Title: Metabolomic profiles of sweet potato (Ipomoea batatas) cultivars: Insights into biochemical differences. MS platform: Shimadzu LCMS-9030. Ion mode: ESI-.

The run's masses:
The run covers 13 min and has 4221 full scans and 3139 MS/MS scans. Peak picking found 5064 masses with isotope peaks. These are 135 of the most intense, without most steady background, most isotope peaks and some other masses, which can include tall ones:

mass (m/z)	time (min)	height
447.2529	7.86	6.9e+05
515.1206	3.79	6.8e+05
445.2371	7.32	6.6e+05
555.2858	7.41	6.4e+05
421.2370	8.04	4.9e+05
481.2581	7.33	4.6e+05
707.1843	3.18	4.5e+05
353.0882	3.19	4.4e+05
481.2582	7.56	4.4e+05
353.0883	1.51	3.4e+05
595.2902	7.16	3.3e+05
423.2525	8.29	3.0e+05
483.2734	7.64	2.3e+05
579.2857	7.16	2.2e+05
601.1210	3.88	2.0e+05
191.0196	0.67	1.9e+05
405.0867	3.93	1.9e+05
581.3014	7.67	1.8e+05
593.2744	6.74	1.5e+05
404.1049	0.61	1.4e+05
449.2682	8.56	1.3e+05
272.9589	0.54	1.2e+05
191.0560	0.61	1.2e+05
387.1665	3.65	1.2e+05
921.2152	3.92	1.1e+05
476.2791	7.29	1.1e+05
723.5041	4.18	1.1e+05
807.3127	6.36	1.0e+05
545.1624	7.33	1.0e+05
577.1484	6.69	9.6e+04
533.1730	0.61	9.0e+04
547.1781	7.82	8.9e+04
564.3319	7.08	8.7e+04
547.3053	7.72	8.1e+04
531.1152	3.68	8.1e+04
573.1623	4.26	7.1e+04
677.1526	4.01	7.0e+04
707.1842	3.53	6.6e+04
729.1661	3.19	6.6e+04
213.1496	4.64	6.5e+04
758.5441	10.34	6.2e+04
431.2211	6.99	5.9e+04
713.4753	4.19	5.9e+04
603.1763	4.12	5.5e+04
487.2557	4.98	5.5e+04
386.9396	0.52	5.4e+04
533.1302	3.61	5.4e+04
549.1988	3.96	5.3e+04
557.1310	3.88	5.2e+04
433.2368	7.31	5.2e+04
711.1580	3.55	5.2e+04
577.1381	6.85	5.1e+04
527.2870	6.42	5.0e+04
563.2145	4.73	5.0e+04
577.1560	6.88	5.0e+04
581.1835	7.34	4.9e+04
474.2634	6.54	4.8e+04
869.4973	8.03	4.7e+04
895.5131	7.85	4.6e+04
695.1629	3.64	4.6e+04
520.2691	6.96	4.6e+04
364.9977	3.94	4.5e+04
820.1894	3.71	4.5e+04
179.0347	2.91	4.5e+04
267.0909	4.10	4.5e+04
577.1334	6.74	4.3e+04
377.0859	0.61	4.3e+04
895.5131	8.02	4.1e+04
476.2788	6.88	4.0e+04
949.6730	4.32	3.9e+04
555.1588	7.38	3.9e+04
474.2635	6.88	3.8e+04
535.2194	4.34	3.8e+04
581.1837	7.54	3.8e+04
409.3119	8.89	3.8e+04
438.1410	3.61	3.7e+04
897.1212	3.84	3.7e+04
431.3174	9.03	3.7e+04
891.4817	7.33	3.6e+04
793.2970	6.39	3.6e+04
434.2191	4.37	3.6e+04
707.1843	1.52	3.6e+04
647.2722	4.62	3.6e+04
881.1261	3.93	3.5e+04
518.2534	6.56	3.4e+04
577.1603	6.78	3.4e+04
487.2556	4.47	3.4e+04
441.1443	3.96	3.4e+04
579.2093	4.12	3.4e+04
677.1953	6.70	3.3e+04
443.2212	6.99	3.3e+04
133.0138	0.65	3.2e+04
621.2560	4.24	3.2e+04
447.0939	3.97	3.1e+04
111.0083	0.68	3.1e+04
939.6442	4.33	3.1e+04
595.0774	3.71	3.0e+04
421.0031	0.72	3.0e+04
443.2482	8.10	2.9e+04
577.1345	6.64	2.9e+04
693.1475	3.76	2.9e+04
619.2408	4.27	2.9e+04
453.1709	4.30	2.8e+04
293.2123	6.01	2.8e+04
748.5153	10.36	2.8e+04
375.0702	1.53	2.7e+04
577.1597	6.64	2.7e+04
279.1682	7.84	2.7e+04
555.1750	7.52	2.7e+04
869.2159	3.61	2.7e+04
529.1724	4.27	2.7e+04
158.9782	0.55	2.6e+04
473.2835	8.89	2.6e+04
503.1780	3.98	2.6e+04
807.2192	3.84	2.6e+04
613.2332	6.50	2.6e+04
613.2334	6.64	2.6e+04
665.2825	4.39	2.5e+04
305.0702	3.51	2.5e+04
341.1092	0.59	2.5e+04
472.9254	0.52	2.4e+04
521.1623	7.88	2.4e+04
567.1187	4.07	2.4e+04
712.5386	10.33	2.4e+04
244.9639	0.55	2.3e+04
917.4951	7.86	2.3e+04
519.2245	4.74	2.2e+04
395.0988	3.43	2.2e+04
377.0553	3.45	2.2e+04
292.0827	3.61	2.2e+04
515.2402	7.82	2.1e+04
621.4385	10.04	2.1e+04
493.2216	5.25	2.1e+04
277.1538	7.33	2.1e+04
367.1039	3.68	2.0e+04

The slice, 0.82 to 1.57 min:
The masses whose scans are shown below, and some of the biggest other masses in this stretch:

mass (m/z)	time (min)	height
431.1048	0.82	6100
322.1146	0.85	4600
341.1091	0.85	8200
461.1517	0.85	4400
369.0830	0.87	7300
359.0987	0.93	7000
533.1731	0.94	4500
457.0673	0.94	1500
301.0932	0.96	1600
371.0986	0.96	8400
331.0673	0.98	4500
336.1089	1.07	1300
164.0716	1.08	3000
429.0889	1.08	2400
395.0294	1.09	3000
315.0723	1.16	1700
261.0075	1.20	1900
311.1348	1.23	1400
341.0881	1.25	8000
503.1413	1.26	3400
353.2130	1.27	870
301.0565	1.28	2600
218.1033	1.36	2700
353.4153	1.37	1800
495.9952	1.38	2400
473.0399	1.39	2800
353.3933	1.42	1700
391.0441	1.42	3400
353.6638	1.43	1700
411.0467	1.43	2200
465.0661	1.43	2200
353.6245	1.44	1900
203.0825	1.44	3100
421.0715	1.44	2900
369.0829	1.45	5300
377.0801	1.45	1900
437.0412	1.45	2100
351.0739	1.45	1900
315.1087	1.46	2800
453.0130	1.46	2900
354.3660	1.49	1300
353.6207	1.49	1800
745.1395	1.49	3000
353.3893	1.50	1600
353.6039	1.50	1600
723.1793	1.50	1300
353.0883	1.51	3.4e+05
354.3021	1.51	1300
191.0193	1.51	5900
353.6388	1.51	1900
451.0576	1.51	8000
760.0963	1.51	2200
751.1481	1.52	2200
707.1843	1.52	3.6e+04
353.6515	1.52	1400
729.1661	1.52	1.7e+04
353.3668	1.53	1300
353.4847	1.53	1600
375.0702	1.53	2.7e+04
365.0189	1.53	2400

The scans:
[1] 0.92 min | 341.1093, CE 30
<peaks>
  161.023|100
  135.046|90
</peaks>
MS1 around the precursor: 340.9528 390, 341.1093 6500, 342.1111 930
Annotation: Best ion formula, uncertain: C12H21O11-. This scan alone may not settle the call. (p = 0.77)

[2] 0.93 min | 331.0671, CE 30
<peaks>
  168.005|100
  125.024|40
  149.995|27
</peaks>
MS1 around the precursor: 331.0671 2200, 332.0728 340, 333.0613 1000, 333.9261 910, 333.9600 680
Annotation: Ion C13H15O10-, likely [M-H]- of C13H16O10; structure open. (p = 0.96)

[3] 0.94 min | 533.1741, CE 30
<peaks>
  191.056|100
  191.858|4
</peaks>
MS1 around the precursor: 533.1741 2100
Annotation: Best ion formula, uncertain: C19H33O17-. This scan alone may not settle the call. (p = 0.72)

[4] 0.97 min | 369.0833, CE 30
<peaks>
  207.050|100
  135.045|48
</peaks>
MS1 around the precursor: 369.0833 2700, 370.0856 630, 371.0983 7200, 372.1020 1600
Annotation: Ion C16H17O10-, likely [M-H]- of C16H18O10; structure open. (p = 0.83).
Chance of each structure for C16H18O10 [M-H]-:
O=C(C=Cc1ccc(O)c(O)c1)OC1CC(O)(C(=O)O)C(O)C(O)C1O: 21%
O=C(C=Cc1ccc(O)c(O)c1)OC1C(O)C(O)CC(O)(C(=O)O)C1O (in silico): 9%
other: 70%

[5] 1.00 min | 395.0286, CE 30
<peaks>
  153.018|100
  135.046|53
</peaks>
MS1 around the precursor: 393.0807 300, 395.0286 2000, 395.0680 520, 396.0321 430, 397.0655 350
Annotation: Ion C13H15O12S-, likely [M-H]- of C13H16O12S; structure open. This scan alone may not settle the call. (p = 0.92)

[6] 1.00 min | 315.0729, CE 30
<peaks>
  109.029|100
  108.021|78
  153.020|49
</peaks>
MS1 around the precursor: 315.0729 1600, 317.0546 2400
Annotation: Losses from the precursor: C6H10O5 to 153.020. Ion C13H15O9-, likely [M-H]- of C13H16O9; structure open. (p = 0.99).
Chance of each structure for C13H16O9 [M-H]-:
Protocatechuic acid 4-O-beta-glucoside, O=C(O)c1ccc(OC2OC(CO)C(O)C(O)C2O)c(O)c1: 7%
2,3-dihydroxybenzoic acid 3-O-glucoside, O=C(O)c1cccc(OC2OC(CO)C(O)C(O)C2O)c1O: 5%
1-(3,4-dihydroxybenzoyl)-glucopyranose, O=C(OC1OC(CO)C(O)C(O)C1O)c1ccc(O)c(O)c1: 4%
Protocatechuic acid 3-glucoside, O=C(O)c1ccc(O)c(OC2OC(CO)C(O)C(O)C2O)c1: 4%
other: 80%

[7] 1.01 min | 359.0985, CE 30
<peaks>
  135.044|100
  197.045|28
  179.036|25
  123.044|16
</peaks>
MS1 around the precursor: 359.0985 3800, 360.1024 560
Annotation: Losses from the precursor: C6H10O5 to 197.045. [M-H]- of C15H20O10; a weak lead is O=C(O)C(O)Cc1ccc(OC2OC(CO)C(O)C(O)C2O)c(O)c1 or something close to it. (p = 0.51)

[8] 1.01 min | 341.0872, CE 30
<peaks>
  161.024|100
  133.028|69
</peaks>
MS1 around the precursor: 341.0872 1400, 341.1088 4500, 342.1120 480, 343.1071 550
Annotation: Losses from the precursor: C6H12O6 to 161.024. Ion C15H17O9-, likely [M-H]- of C15H18O9; structure open. (p = 0.99) Likely class: Cinnamic acids and derivatives. The spectrum may be mixed.
Chance of each structure for C15H18O9 [M-H]-:
O=C(C=Cc1ccc(O)c(O)c1)OC1C(O)OC(CO)C(O)C1O: 8%
O=C(C=Cc1ccc(O)c(O)c1)OC1C(O)C(O)OC(CO)C1O: 5%
Caffeic acid hexoside, O=C(C=Cc1ccc(O)c(O)c1)OC1OC(CO)C(O)C(O)C1O: 3%
other: 84%

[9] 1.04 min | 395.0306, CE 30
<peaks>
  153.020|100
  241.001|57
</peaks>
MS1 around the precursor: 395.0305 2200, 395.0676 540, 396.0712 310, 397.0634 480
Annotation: The ion is C13H15O12S-. (p = 0.99)

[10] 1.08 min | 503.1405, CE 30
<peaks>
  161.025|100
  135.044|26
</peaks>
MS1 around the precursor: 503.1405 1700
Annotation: Best ion formula, uncertain: C21H27O14-. This scan alone may not settle the call. (p = 0.86).
Chance of each structure:
O=C(C=Cc1ccc(O)c(O)c1)OC1C(OC2(CO)OC(CO)C(O)C2O)OC(CO)C(O)C1O as [M-H]-: 28%
CC(=O)OCC(COC(=O)C=Cc1ccc(O)c(O)c1)OC1OC(CO)C(O)C(O)C1O as [M+HCOO]-: 10%
O=C(C=Cc1ccc(O)c(O)c1)OCC1OC(OC2C(O)OC(CO)C(O)C2O)C(O)C(O)C1O as [M-H]-: 4%
other: 58%

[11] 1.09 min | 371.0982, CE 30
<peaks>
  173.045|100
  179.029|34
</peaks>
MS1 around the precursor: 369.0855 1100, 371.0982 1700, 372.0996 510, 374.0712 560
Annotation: Ion C16H19O10-, likely [M-H]- of C16H20O10; structure open. This scan alone may not settle the call. (p = 0.72).
Chance of each structure for C16H20O10 [M-H]-:
O=C(CC(O)c1ccc(O)c(O)c1)OC1CC(O)(C(=O)O)CC(O)C1O: 12%
O=C(CC(O)c1ccc(O)c(O)c1)OC1C(O)CC(O)(C(=O)O)CC1O: 5%
O=C(O)C(Cc1ccc(O)c(O)c1)OC1CC(O)(C(=O)O)CC(O)C1O: 4%
other: 79%

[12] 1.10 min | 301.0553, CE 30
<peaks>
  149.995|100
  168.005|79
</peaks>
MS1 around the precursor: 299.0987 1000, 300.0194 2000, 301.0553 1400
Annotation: Ion C12H13O9-, likely [M-H]- of C12H14O9; structure open. This scan alone may not settle the call. (p = 0.92)

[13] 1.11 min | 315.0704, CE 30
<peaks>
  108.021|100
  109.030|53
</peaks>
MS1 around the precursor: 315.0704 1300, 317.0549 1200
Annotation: Ion C13H15O9-, likely [M-H]- of C13H16O9; structure open. (p = 0.98).
Chance of each structure for C13H16O9 [M-H]-:
Protocatechuic acid 4-O-beta-glucoside, O=C(O)c1ccc(OC2OC(CO)C(O)C(O)C2O)c(O)c1: 7%
2,3-dihydroxybenzoic acid 3-O-glucoside, O=C(O)c1cccc(OC2OC(CO)C(O)C(O)C2O)c1O: 5%
1-(3,4-dihydroxybenzoyl)-glucopyranose, O=C(OC1OC(CO)C(O)C(O)C1O)c1ccc(O)c(O)c1: 4%
Protocatechuic acid 3-glucoside, O=C(O)c1ccc(O)c(OC2OC(CO)C(O)C(O)C2O)c1: 4%
other: 80%

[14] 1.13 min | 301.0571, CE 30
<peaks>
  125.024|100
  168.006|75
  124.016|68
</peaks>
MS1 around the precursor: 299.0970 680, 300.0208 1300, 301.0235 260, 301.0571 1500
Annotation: Losses from the precursor: C6H8O6 to 125.024. Ion C12H13O9-, likely [M-H]- of C12H14O9; structure open. (p = 0.96)

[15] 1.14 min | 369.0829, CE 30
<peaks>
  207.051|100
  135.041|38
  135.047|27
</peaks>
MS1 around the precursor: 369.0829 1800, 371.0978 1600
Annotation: Ion C16H17O10-, likely [M-H]- of C16H18O10; structure open. (p = 0.87).
Chance of each structure for C16H18O10 [M-H]-:
O=C(C=Cc1ccc(O)c(O)c1)OC1CC(O)(C(=O)O)C(O)C(O)C1O: 48%
other: 52%

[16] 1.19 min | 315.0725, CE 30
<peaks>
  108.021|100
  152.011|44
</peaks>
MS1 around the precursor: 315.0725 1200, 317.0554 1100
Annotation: [M-H]- of C13H16O9; probably gentisic acid 5-O-beta-glucoside, O=C(O)c1cc(OC2OC(CO)C(O)C(O)C2O)ccc1O or a near isomer. (p = 0.72).
Chance of each structure for C13H16O9 [M-H]-:
gentisic acid 5-O-beta-glucoside, O=C(O)c1cc(OC2OC(CO)C(O)C(O)C2O)ccc1O: 18%
2,5-dihydroxybenzoic acid 2-O-glucoside, O=C(O)c1cc(O)ccc1OC1OC(CO)C(O)C(O)C1O: 4%
other: 78%

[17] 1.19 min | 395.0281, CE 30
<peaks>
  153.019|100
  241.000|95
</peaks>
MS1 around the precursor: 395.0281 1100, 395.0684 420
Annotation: The ion is C13H15O12S-. (p = 0.99)

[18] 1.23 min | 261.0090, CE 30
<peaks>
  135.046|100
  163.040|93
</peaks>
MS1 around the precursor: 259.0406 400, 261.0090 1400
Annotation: Best ion formula, uncertain: C9H9O7S-. This scan alone may not settle the call.

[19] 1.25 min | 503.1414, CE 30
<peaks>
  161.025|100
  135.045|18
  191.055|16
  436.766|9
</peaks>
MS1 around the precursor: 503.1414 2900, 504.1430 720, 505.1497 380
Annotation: Best ion formula, uncertain: C21H27O14-. (p = 0.83).
Chance of each structure:
CC(=O)OCC(COC(=O)C=Cc1ccc(O)c(O)c1)OC1OC(CO)C(O)C(O)C1O as [M+HCOO]-: 28%
O=C(C=Cc1ccc(O)c(O)c1)OC1C(OC2(CO)OC(CO)C(O)C2O)OC(CO)C(O)C1O as [M-H]-: 10%
O=C(C=Cc1ccc(O)c(O)c1)OCC1OC(OC2C(O)OC(CO)C(O)C2O)C(O)C(O)C1O as [M-H]-: 4%
other: 58%

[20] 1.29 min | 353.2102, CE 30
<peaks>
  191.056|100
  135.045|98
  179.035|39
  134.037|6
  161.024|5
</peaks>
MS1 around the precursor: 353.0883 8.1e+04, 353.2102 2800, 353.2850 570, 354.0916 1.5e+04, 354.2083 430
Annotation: Ranked ion formulas (unconfirmed): C16H34O6P- 0.79. The first would be C16H35O6P as [M-H]-. The spectrum may be mixed.

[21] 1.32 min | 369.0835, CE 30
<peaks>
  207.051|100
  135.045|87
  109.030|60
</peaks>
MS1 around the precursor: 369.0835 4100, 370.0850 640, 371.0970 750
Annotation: Ion C16H17O10-, likely [M-H]- of C16H18O10; structure open. (p = 0.98).
Chance of each structure for C16H18O10 [M-H]-:
O=C(C=Cc1ccc(O)c(O)c1)OC1CC(O)(C(=O)O)C(O)C(O)C1O: 22%
O=C(C=Cc1ccc(O)c(O)c1)OC1C(O)C(O)CC(O)(C(=O)O)C1O (in silico): 7%
other: 71%

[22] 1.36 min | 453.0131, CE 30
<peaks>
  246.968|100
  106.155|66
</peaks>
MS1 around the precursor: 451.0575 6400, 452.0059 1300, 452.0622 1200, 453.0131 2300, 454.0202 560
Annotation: Likely inorganic or metal-containing ion. This scan alone may not settle the call. (p = 0.78)

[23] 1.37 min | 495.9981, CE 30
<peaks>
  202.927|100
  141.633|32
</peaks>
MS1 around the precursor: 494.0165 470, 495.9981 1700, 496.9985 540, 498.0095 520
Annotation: Likely inorganic or metal-containing ion. This scan alone may not settle the call. (p = 0.78)

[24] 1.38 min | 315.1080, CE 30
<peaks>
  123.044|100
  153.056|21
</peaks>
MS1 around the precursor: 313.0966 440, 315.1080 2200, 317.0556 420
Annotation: Losses from the precursor: C6H10O5 to 153.056. Ion C14H19O8-, likely [M-H]- of C14H20O8; structure open. (p = 0.98).
Chance of each structure for C14H20O8 [M-H]-:
2-Hydroxy-4-(2-hydroxyethyl)phenyl-beta-D-glucopyranoside, OCCc1ccc(OC2OC(CO)C(O)C(O)C2O)c(O)c1: 10%
Cimidahurinine, OCCc1ccc(O)c(OC2OC(CO)C(O)C(O)C2O)c1: 5%
other: 85%

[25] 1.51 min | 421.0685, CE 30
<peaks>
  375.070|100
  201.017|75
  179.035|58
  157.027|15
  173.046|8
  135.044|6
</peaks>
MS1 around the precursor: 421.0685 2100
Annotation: Ranked ion formulas (unconfirmed): C12H23O12P2- 0.49; C19H18O9P- 0.22.

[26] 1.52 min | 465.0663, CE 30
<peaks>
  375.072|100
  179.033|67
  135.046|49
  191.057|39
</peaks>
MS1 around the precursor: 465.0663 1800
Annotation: Best ion formula, uncertain: C18H16F3O11-. This ion alone may not settle the call. (p = 0.78)

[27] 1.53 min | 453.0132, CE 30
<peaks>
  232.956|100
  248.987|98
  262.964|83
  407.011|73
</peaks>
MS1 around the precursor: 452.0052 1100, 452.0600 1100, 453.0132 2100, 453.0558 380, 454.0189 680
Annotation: Likely inorganic or metal-containing ion. (p = 0.80)

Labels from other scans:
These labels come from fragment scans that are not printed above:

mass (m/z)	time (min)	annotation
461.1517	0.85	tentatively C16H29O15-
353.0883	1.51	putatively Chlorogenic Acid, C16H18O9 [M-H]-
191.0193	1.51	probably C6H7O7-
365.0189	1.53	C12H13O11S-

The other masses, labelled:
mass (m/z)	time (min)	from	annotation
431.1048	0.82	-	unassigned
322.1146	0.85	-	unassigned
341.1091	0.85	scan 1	tentatively C12H21O11-
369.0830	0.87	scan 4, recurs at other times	probably C16H18O10 [M-H]- (perhaps background, or a peak's tail)
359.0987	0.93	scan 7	tentatively O=C(O)C(O)Cc1ccc(OC2OC(CO)C(O)C(O)C2O)c(O)c1 or an isomer, C15H20O10 [M-H]-
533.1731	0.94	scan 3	tentatively C19H33O17-
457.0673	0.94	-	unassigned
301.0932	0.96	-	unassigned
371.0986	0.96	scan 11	probably C16H20O10 [M-H]-
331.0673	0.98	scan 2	probably C13H16O10 [M-H]-
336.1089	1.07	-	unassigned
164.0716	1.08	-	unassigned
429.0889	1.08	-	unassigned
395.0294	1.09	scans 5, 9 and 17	probably C13H16O12S [M-H]-
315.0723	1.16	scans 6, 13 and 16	likely gentisic acid 5-O-beta-glucoside or an isomer, C13H16O9 [M-H]-
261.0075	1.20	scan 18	tentatively C9H9O7S-
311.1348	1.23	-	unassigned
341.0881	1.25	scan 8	probably C15H18O9 [M-H]- (the spectrum may be mixed)
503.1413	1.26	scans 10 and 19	tentatively C21H27O14-
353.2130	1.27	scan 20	unassigned
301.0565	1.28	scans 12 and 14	probably C12H14O9 [M-H]-
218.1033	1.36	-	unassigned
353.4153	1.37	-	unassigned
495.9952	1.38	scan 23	probably an inorganic or metal-containing ion
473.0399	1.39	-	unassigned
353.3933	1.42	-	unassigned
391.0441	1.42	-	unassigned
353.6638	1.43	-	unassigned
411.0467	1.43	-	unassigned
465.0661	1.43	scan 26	tentatively C18H16F3O11-
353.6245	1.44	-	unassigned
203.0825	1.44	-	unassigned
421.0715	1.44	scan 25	unassigned
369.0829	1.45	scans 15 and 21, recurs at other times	probably C16H18O10 [M-H]- (perhaps background, or a peak's tail)
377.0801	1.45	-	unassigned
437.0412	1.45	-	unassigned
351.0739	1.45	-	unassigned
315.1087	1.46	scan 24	probably C14H20O8 [M-H]-
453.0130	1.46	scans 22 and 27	probably an inorganic or metal-containing ion
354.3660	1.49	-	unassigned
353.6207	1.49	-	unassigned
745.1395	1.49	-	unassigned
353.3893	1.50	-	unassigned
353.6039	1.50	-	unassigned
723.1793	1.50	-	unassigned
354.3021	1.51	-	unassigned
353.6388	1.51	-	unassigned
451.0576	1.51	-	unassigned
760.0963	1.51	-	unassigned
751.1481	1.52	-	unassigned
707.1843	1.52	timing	probably [2M-H]- of the molecule that gives 353.0883 (putatively Chlorogenic Acid)
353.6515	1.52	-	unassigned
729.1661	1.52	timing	probably [2M+Na-2H]- of the molecule that gives 353.0883 (putatively Chlorogenic Acid)
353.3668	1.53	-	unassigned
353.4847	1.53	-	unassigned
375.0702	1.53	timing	probably [M+Na-2H]- of the molecule that gives 353.0883 (putatively Chlorogenic Acid)

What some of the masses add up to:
- At 1.51 min, 4 masses probably come from one molecule, putatively Chlorogenic Acid (C16H18O9): 353.0883 [M-H]-, 375.0702 [M+Na-2H]-, 707.1843 [2M-H]- and 729.1661 [2M+Na-2H]-.